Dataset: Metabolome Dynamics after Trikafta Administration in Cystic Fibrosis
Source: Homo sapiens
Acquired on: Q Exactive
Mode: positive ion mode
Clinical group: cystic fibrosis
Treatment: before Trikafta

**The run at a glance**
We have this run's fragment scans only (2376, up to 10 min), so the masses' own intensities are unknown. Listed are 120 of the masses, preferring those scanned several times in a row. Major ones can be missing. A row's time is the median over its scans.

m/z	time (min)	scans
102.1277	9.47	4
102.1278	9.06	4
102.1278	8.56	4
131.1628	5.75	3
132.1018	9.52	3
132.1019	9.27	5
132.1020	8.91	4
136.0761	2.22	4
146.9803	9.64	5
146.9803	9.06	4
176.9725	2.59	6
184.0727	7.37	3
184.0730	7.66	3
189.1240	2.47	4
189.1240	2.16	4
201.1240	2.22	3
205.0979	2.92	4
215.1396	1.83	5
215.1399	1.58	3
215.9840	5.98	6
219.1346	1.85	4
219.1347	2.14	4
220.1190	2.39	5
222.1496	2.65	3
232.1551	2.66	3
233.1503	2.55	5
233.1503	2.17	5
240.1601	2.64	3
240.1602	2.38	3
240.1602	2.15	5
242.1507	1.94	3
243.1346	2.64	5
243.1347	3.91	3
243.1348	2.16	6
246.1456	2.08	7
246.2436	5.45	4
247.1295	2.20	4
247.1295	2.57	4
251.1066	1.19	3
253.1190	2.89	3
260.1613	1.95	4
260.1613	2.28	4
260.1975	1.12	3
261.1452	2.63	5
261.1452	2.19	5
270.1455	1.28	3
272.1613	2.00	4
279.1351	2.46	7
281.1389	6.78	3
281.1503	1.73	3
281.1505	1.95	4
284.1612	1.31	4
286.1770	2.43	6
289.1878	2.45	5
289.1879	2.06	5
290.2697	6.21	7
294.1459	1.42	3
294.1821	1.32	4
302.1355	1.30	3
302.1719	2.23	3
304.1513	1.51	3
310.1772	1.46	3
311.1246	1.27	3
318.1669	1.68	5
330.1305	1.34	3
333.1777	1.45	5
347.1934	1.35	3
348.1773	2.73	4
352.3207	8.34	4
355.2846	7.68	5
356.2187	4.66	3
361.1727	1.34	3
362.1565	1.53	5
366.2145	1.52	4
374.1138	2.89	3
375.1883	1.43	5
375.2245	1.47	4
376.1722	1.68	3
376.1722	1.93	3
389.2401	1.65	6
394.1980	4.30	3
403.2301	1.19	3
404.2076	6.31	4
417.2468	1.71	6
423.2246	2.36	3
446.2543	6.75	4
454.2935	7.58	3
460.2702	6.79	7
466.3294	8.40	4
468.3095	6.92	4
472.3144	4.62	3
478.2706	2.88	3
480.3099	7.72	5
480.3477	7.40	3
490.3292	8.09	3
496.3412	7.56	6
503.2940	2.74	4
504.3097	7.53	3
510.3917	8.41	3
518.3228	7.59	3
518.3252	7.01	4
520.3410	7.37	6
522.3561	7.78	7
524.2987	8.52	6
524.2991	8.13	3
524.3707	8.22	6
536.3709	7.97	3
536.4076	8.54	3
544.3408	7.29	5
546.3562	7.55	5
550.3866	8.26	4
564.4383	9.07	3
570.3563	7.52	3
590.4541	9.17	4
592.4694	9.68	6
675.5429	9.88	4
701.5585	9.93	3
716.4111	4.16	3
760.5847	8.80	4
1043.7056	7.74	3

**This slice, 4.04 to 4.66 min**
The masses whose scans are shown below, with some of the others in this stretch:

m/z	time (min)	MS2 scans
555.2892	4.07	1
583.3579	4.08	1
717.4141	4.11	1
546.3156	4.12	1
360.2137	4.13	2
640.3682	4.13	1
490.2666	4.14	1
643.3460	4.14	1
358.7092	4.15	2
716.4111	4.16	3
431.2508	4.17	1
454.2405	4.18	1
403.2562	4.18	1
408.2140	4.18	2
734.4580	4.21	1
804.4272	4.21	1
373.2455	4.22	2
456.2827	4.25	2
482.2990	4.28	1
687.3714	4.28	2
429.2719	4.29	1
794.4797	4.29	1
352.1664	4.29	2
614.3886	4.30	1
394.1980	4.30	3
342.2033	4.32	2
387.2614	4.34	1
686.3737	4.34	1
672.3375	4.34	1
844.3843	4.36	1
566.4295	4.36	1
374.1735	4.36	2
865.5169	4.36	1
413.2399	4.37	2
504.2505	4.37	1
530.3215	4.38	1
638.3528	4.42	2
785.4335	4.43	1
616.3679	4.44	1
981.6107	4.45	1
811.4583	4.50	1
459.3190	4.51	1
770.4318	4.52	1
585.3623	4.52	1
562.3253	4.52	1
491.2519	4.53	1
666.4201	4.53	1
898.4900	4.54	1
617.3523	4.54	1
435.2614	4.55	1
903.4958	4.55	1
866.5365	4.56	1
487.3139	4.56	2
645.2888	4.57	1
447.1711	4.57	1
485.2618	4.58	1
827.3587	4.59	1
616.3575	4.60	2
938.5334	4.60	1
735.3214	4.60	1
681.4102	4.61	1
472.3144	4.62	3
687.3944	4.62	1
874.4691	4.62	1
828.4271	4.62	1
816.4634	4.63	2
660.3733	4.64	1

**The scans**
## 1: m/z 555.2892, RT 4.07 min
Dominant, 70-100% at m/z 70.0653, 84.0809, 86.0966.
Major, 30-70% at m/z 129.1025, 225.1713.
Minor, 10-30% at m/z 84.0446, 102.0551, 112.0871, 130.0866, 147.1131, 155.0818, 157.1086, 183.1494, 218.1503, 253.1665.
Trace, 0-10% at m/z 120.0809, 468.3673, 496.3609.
Ion formula probably C25H40N5O9+. The selected precursor is its M+1 isotope peak. (p = 0.57)

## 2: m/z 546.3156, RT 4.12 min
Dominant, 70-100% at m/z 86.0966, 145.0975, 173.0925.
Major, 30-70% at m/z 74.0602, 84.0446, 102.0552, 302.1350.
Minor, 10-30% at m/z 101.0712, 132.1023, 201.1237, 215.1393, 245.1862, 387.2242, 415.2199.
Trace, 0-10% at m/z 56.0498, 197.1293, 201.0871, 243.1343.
C24H44N5O9+; most likely C24H43N5O9 as [M+H]+. No structure assigned. (p = 0.91). Likely class: Carboxylic acids and derivatives.
Annotated peaks:
56.0498 C3H6N+
74.0602 C3H8NO+
84.0446 C4H6NO+
86.0966 C5H12N+
101.0712 C4H9N2O+
102.0552 C4H8NO2+
132.1023 C6H14NO2+
145.0975 C6H13N2O2+
173.0925 C7H13N2O3+
197.1293 C10H17N2O2+
201.0871 C8H13N2O4+
201.1237 C9H17N2O3+
215.1393 C10H19N2O3+
243.1343 C11H19N2O4+
245.1862 C12H25N2O3+
302.1350 C12H20N3O6+
387.2242 C17H31N4O6+
415.2199 C18H31N4O7+

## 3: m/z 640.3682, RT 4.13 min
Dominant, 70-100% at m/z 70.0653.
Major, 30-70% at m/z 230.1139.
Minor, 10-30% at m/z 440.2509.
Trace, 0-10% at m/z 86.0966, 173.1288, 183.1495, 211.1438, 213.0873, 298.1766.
C29H50N7O9+; most likely C29H49N7O9 as [M+H]+. No structure assigned. (p = 0.99). Likely class: Peptidomimetics.
Annotated peaks:
70.0653 C4H8N+
86.0966 C5H12N+
173.1288 C8H17N2O2+
183.1495 C10H19N2O+
211.1438 C11H19N2O2+
213.0873 C9H13N2O4+
230.1139 C9H16N3O4+
440.2509 C20H34N5O6+

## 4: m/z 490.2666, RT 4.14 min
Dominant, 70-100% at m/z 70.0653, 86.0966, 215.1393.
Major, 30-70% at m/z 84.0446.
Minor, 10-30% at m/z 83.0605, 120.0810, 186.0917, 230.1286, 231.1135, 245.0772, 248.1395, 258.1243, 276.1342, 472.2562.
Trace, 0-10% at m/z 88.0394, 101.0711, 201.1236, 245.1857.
C24H36N5O6+; most likely C24H35N5O6 as [M+H]+. No structure assigned. (p = 0.98). Likely class: Polypeptides.
Annotated peaks:
70.0653 C4H8N+
83.0605 C4H7N2+
84.0446 C4H6NO+
86.0966 C5H12N+
88.0394 C3H6NO2+
101.0711 C4H9N2O+
120.0810 C8H10N+
186.0917 C12H12NO+
201.1236 C9H17N2O3+
215.1393 C10H19N2O3+
230.1286 C13H16N3O+
231.1135 C13H15N2O2+
245.0772 C9H13N2O6+
245.1857 C12H25N2O3+
248.1395 C13H18N3O2+
258.1243 C14H16N3O2+
276.1342 C14H18N3O3+
472.2562 C24H34N5O5+ (loss of H2O)
Ranked candidates for C24H35N5O6 [M+H]+:
CC(C)C(NC(=O)C1CCCN1C(=O)C(Cc1ccccc1)NC(=O)C(N)CCC(N)=O)C(=O)O (in silico) 0.22
something else 0.78

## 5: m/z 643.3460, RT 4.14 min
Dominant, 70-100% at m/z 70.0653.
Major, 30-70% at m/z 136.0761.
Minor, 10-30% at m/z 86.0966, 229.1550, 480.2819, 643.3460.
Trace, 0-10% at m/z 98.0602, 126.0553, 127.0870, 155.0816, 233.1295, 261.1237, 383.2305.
By mass alone: 136.0761 C8H10NO+, 127.0870 C6H11N2O+, 86.0966 C5H12N+, 70.0653 C4H8N+. Commonly read as 136.0761 (tyrosine immonium), 70.0653 (proline immonium), though other structures fit. No confident formula. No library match.

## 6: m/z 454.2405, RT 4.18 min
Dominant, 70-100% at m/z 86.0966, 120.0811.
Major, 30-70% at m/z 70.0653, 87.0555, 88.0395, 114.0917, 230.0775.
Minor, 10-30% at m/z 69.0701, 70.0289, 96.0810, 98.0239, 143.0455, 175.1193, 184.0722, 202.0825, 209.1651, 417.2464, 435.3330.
By mass alone: 143.0455 C5H7N2O3+, 120.0811 C8H10N+, 114.0917 C6H12NO+, 98.0239 C4H4NO2+, 96.0810 C6H10N+, 88.0395 C3H6NO2+, 87.0555 C3H7N2O+, 86.0966 C5H12N+, 70.0653 C4H8N+, 70.0289 C3H4NO+, 69.0701 C5H9+. Commonly read as 120.0811 (phenylalanine immonium), 70.0653 (proline immonium), though other structures fit. Formula candidates: C18H36N3O10+, score 0.25. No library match.

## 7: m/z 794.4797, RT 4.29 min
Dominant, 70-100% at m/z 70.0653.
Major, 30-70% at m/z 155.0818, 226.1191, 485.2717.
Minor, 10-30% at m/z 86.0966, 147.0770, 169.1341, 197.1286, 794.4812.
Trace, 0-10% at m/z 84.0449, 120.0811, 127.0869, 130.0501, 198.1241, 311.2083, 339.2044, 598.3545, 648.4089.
By mass alone: 169.1341 C9H17N2O+, 130.0501 C5H8NO3+, 127.0869 C6H11N2O+, 120.0811 C8H10N+, 86.0966 C5H12N+, 70.0653 C4H8N+. Commonly read as 86.0966 (leucine or isoleucine immonium), 70.0653 (proline immonium), though other structures fit. No confident formula. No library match.

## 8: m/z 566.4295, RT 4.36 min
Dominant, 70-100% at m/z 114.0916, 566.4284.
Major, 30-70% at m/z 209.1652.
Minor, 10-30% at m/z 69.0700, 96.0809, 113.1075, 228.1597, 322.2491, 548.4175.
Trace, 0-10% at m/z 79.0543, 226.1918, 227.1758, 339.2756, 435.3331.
[M+H]+ of C30H55N5O5; best candidate, uncertain: O=C1CCCCCNC(=O)CCCCCNC(=O)CCCCCNC(=O)CCCCCNC(=O)CCCCCN1. (p = 0.57).
Annotated peaks:
69.0700 C5H9+
79.0543 C6H7+
96.0809 C6H10N+
113.1075 C6H13N2+
114.0916 C6H12NO+
209.1652 C12H21N2O+
226.1918 C12H24N3O+
227.1758 C12H23N2O2+
228.1597 C12H22NO3+
322.2491 C18H32N3O2+
339.2756 C18H35N4O2+
435.3331 C24H43N4O3+
548.4175 C30H54N5O4+ (loss of H2O)
566.4284 C30H56N5O5+ precursor
Ranked candidates for C30H55N5O5 [M+H]+:
O=C1CCCCCNC(=O)CCCCCNC(=O)CCCCCNC(=O)CCCCCNC(=O)CCCCCN1 0.57
something else 0.43

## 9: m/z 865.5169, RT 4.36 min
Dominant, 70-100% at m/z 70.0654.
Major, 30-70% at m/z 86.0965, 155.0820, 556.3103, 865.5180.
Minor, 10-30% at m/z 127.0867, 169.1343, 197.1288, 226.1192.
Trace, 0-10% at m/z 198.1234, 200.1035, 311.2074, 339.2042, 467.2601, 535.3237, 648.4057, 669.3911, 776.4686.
By mass alone: 169.1343 C9H17N2O+, 155.0820 C7H11N2O2+, 86.0965 C5H12N+, 70.0654 C4H8N+. Commonly read as 86.0965 (leucine or isoleucine immonium), 70.0654 (proline immonium), though other structures fit. No confident formula. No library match.

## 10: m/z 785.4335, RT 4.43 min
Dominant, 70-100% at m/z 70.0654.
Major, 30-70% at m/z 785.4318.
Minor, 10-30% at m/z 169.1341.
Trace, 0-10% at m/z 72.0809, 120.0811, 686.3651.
By mass alone: 169.1341 C9H17N2O+, 120.0811 C8H10N+, 70.0654 C4H8N+. Commonly read as 70.0654 (proline immonium), though other structures fit. No confident formula. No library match.

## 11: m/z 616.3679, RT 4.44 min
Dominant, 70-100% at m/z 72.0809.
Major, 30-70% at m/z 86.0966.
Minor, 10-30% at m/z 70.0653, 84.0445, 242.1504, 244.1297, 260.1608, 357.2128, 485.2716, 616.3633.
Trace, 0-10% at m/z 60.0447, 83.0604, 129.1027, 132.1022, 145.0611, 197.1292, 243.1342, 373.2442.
By mass alone: 145.0611 C5H9N2O3+, 129.1027 C6H13N2O+, 86.0966 C5H12N+, 84.0445 C4H6NO+, 83.0604 C4H7N2+, 72.0809 C4H10N+, 70.0653 C4H8N+, 60.0447 C2H6NO+. Commonly read as 86.0966 (leucine or isoleucine immonium), though other structures fit. No confident formula. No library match.

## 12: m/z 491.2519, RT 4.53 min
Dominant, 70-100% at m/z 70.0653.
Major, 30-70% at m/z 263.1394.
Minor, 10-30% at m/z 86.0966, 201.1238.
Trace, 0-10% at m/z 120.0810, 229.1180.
Ion formula C24H35N4O7+; adduct and structure open. (p = 1.00).
Annotated peaks:
70.0653 C4H8N+
86.0966 C5H12N+
120.0810 C8H10N+
201.1238 C9H17N2O3+
229.1180 C10H17N2O4+
263.1394 C14H19N2O3+

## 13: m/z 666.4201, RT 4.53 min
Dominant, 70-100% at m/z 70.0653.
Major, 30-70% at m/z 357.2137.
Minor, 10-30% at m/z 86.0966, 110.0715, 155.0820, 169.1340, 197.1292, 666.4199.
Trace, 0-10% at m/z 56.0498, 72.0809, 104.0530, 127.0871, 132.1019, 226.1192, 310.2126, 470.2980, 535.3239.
Ion formula probably C32H56N7O8+. (p = 0.68).
Annotated peaks:
56.0498 C3H6N+
70.0653 C4H8N+
72.0809 C4H10N+
86.0966 C5H12N+
110.0715 C5H8N3+
127.0871 C6H11N2O+
132.1019 C6H14NO2+
155.0820 C7H11N2O2+
169.1340 C9H17N2O+
197.1292 C10H17N2O2+
226.1192 C10H16N3O3+
310.2126 C16H28N3O3+
357.2137 C16H29N4O5+
470.2980 C22H40N5O6+
535.3239 C26H43N6O6+
666.4199 C32H56N7O8+ precursor
Ranked candidates for C32H55N7O8 [M+H]+:
CCC(C)C(NC(=O)C(CCC(N)=O)NC(=O)C1CCCN1C(=O)C(NC(=O)C(NC(=O)C1CCCN1)C(C)C)C(C)CC)C(=O)O (in silico) 0.11
something else 0.89

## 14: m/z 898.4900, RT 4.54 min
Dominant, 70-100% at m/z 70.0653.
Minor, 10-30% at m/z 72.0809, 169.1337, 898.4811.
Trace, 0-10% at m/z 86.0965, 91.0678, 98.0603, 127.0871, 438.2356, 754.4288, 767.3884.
C40H68N9O14+; most likely C40H67N9O14 as [M+H]+. No structure assigned. (p = 0.89). Likely class: Polypeptides.
Annotated peaks:
70.0653 C4H8N+
72.0809 C4H10N+
86.0965 C5H12N+
98.0603 C5H8NO+
127.0871 C6H11N2O+
169.1337 C9H17N2O+
898.4811 C40H68N9O14+ precursor

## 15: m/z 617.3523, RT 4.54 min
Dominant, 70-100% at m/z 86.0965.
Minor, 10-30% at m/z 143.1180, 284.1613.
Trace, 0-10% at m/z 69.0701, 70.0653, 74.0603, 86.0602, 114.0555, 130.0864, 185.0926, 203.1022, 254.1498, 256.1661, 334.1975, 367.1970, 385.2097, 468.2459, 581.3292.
C27H49N6O10+; most likely C27H48N6O10 as [M+H]+. No structure assigned. (p = 0.91). Likely class: Polypeptides.
Annotated peaks:
69.0701 C5H9+
70.0653 C4H8N+
74.0603 C3H8NO+
86.0602 C4H8NO+
86.0965 C5H12N+
114.0555 C5H8NO2+
130.0864 C6H12NO2+
143.1180 C7H15N2O+
185.0926 C8H13N2O3+
203.1022 C8H15N2O4+
254.1498 C12H20N3O3+
256.1661 C12H22N3O3+
284.1613 C13H22N3O4+
334.1975 C14H28N3O6+
468.2459 C21H34N5O7+
581.3292 C27H45N6O8+ (loss of 2 H2O)

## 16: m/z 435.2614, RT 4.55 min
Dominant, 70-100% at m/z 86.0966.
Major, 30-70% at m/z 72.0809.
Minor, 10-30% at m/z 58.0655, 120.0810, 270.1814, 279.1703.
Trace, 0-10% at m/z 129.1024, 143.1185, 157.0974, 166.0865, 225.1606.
C22H35N4O5+; most likely C22H34N4O5 as [M+H]+. No structure assigned. (p = 1.00). Likely class: Polypeptides.
Annotated peaks:
58.0655 C3H8N+
72.0809 C4H10N+
86.0966 C5H12N+
120.0810 C8H10N+
129.1024 C6H13N2O+
143.1185 C7H15N2O+
157.0974 C7H13N2O2+
166.0865 C9H12NO2+
225.1606 C12H21N2O2+
270.1814 C13H24N3O3+
279.1703 C15H23N2O3+
Ranked candidates for C22H34N4O5 [M+H]+:
CC(C)CC(NC(=O)CNC(=O)C(N)C(C)C)C(=O)NC(Cc1ccccc1)C(=O)O (in silico) 0.14
something else 0.86

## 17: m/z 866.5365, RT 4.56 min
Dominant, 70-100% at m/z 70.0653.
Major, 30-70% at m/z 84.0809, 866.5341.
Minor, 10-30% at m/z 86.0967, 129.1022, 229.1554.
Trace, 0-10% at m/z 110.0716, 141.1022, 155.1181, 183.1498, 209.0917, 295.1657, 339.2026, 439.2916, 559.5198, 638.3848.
C41H72N9O11+; most likely C41H71N9O11 as [M+H]+. No structure assigned. (p = 0.92).
Annotated peaks:
70.0653 C4H8N+
84.0809 C5H10N+
86.0967 C5H12N+
110.0716 C5H8N3+
129.1022 C6H13N2O+
141.1022 C7H13N2O+
155.1181 C8H15N2O+
183.1498 C10H19N2O+
209.0917 C10H13N2O3+
229.1554 C11H21N2O3+
866.5341 C41H72N9O11+ precursor

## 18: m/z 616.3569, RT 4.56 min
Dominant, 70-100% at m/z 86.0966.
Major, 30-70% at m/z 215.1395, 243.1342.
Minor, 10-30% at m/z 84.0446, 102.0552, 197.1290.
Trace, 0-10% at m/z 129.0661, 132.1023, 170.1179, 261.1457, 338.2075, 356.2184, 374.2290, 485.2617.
C28H50N5O10+; most likely C28H49N5O10 as [M+H]+. No structure assigned. (p = 1.00).
Annotated peaks:
84.0446 C4H6NO+
86.0966 C5H12N+
102.0552 C4H8NO2+
129.0661 C5H9N2O2+
132.1023 C6H14NO2+
170.1179 C9H16NO2+
197.1290 C10H17N2O2+
215.1395 C10H19N2O3+
243.1342 C11H19N2O4+
261.1457 C11H21N2O5+
338.2075 C17H28N3O4+
356.2184 C17H30N3O5+
374.2290 C17H32N3O6+
485.2617 C22H37N4O8+

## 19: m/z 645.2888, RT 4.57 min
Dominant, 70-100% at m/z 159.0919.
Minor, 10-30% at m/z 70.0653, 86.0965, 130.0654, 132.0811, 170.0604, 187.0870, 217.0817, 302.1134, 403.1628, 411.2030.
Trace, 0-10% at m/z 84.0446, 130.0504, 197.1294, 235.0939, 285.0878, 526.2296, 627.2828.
C30H41N6O10+; most likely C30H40N6O10 as [M+H]+. No structure assigned. (p = 0.94). Likely class: Polypeptides.
Annotated peaks:
70.0653 C4H8N+
84.0446 C4H6NO+
86.0965 C5H12N+
130.0504 C5H8NO3+
130.0654 C9H8N+
132.0811 C9H10N+
159.0919 C10H11N2+
170.0604 C11H8NO+
187.0870 C11H11N2O+
197.1294 C10H17N2O2+
217.0817 C8H13N2O5+
302.1134 C15H16N3O4+
526.2296 C26H32N5O7+
Ranked candidates for C30H40N6O10 [M+H]+:
CCC(C)C(NC(=O)C1CCC(=O)N1)C(=O)NC(Cc1c[nH]c2ccccc12)C(=O)NC(CC(=O)O)C(=O)NC(C(=O)O)C(C)O (in silico) 0.07
CC(C)CC(NC(=O)C1CCC(=O)N1)C(=O)NC(Cc1c[nH]c2ccccc12)C(=O)NC(CC(=O)O)C(=O)NC(C(=O)O)C(C)O (in silico) 0.03
something else 0.90

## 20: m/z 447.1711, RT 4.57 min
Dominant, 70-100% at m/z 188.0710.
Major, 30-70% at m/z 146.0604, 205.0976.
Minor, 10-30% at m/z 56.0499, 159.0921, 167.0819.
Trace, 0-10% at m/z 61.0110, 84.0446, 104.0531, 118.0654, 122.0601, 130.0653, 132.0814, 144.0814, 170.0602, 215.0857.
C21H27N4O5S+; most likely C21H26N4O5S as [M+H]+. No structure assigned. (p = 1.00). Likely class: Carboxylic acids and derivatives.
Annotated peaks:
56.0499 C3H6N+
61.0110 C2H5S+
84.0446 C4H6NO+
104.0531 C4H10NS+
118.0654 C8H8N+
122.0601 C7H8NO+
130.0653 C9H8N+
132.0814 C9H10N+
144.0814 C10H10N+
146.0604 C9H8NO+
159.0921 C10H11N2+
167.0819 C8H11N2O2+
188.0710 C11H10NO2+
205.0976 C11H13N2O2+
Ranked candidates for C21H26N4O5S [M+H]+:
CSCCC(NC(=O)C1CCC(=O)N1)C(=O)NC(Cc1c[nH]c2ccccc12)C(=O)O (in silico) 0.22
something else 0.78

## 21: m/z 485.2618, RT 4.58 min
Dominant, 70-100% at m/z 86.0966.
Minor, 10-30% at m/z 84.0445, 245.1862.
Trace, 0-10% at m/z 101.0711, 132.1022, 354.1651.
Ion formula C22H37N4O8+; adduct and structure open. (p = 0.96). Likely class: Polypeptides.
Annotated peaks:
84.0445 C4H6NO+
86.0966 C5H12N+
101.0711 C4H9N2O+
132.1022 C6H14NO2+
245.1862 C12H25N2O3+
354.1651 C16H24N3O6+

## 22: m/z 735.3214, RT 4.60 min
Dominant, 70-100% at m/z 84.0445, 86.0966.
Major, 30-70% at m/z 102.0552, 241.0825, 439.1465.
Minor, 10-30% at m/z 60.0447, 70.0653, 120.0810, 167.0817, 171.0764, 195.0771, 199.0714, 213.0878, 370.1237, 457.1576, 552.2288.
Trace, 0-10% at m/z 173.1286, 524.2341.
Ion formula C33H47N6O13+; adduct and structure open. (p = 0.91). Likely class: Polypeptides.
Annotated peaks:
60.0447 C2H6NO+
70.0653 C4H8N+
84.0445 C4H6NO+
86.0966 C5H12N+
102.0552 C4H8NO2+
120.0810 C8H10N+
167.0817 C8H11N2O2+
171.0764 C7H11N2O3+
173.1286 C8H17N2O2+
195.0771 C9H11N2O3+
199.0714 C8H11N2O4+
457.1576 C18H25N4O10+

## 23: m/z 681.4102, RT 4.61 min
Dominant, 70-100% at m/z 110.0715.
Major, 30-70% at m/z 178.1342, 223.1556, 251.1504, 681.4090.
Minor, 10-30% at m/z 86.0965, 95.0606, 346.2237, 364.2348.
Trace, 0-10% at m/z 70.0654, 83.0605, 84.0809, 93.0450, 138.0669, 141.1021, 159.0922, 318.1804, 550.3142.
C35H53N8O6+; most likely C35H52N8O6 as [M+H]+. No structure assigned. (p = 0.98).
Annotated peaks:
70.0654 C4H8N+
83.0605 C4H7N2+
84.0809 C5H10N+
86.0965 C5H12N+
93.0450 C5H5N2+
95.0606 C5H7N2+
110.0715 C5H8N3+
138.0669 C6H8N3O+
141.1021 C7H13N2O+
159.0922 C10H11N2+
178.1342 C10H16N3+
364.2348 C18H30N5O3+
681.4090 C35H53N8O6+ precursor

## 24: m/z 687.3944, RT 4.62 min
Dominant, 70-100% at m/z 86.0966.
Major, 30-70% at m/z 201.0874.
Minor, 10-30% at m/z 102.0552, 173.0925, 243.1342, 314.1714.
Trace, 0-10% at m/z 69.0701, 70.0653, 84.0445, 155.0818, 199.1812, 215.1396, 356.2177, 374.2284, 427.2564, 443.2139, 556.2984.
C31H55N6O11+; most likely C31H54N6O11 as [M+H]+. No structure assigned. (p = 0.99). Likely class: Carboxylic acids and derivatives.
Annotated peaks:
69.0701 C5H9+
70.0653 C4H8N+
84.0445 C4H6NO+
86.0966 C5H12N+
102.0552 C4H8NO2+
155.0818 C7H11N2O2+
173.0925 C7H13N2O3+
199.1812 C11H23N2O+
201.0874 C8H13N2O4+
215.1396 C10H19N2O3+
243.1342 C11H19N2O4+
314.1714 C14H24N3O5+
356.2177 C17H30N3O5+
374.2284 C17H32N3O6+
443.2139 C19H31N4O8+
556.2984 C25H42N5O9+

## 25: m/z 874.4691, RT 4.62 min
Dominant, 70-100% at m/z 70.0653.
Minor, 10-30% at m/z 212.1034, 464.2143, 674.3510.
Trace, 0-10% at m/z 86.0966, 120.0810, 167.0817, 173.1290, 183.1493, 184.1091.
C41H64N9O12+; most likely C41H63N9O12 as [M+H]+. No structure assigned. (p = 0.96).
Annotated peaks:
70.0653 C4H8N+
86.0966 C5H12N+
120.0810 C8H10N+
167.0817 C8H11N2O2+
173.1290 C8H17N2O2+
183.1493 C10H19N2O+
184.1091 C8H14N3O2+
212.1034 C9H14N3O3+

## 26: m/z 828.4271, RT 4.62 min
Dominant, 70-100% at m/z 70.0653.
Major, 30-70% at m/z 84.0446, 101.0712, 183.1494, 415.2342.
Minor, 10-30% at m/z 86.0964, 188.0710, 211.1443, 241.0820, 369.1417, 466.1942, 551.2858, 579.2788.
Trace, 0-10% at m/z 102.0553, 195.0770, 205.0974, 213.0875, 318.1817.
By mass alone: 101.0712 C4H9N2O+, 86.0964 C5H12N+, 84.0446 C4H6NO+, 70.0653 C4H8N+. Commonly read as 86.0964 (leucine or isoleucine immonium), 84.0446 (glutamate or glutamine fragment), 70.0653 (proline immonium), though other structures fit. No confident formula. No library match.

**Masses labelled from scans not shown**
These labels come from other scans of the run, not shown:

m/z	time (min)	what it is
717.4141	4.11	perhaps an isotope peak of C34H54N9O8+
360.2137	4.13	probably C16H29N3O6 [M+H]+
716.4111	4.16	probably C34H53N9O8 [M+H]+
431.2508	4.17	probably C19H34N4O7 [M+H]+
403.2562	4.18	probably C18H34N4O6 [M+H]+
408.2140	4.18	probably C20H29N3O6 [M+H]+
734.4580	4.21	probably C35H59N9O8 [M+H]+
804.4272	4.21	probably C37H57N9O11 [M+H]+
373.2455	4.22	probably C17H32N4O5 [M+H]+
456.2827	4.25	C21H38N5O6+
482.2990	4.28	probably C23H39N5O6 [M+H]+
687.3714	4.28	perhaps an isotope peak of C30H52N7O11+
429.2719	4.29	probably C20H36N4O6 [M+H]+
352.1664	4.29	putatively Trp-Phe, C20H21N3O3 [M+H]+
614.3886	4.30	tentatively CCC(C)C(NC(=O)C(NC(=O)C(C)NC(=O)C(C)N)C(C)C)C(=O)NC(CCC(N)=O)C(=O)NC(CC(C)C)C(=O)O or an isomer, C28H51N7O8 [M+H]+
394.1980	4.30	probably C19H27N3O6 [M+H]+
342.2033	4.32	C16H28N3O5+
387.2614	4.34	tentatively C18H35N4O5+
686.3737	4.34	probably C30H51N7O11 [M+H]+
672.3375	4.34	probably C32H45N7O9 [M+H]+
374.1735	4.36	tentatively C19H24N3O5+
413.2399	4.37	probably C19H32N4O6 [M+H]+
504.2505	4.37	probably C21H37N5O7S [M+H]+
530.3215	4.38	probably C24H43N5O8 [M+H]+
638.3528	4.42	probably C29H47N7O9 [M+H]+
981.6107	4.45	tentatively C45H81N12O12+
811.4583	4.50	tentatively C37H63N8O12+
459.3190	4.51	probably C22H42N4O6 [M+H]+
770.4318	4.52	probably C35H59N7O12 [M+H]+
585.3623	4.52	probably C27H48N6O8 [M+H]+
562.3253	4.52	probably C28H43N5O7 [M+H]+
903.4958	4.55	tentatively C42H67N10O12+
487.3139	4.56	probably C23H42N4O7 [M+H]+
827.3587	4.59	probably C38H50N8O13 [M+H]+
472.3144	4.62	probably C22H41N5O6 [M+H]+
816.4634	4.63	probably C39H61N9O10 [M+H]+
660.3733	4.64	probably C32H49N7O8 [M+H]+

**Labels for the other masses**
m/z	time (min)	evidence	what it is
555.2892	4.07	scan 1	perhaps an isotope peak of C25H40N5O9+
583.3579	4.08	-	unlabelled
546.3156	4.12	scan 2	probably C24H43N5O9 [M+H]+
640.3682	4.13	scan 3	probably C29H49N7O9 [M+H]+
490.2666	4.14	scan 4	probably C24H35N5O6 [M+H]+
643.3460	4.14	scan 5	unlabelled
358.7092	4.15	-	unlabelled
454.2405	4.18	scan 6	unlabelled
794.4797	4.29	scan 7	unlabelled
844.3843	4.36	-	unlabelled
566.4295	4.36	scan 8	tentatively O=C1CCCCCNC(=O)CCCCCNC(=O)CCCCCNC(=O)CCCCCNC(=O)CCCCCN1, C30H55N5O5 [M+H]+, usually a lab contaminant
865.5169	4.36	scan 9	unlabelled
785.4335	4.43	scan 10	unlabelled
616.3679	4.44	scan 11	unlabelled
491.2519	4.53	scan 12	C24H35N4O7+
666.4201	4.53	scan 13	tentatively C32H56N7O8+
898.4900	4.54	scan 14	probably C40H67N9O14 [M+H]+
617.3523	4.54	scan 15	probably C27H48N6O10 [M+H]+
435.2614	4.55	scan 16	probably C22H34N4O5 [M+H]+
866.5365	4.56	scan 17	probably C41H71N9O11 [M+H]+
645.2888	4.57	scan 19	probably C30H40N6O10 [M+H]+
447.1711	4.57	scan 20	probably C21H26N4O5S [M+H]+
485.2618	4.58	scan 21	C22H37N4O8+
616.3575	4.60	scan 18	probably C28H49N5O10 [M+H]+
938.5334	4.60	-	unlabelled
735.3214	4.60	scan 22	C33H47N6O13+
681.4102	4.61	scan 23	probably C35H52N8O6 [M+H]+
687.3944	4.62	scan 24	probably C31H54N6O11 [M+H]+
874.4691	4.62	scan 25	probably C41H63N9O12 [M+H]+
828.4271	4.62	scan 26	unlabelled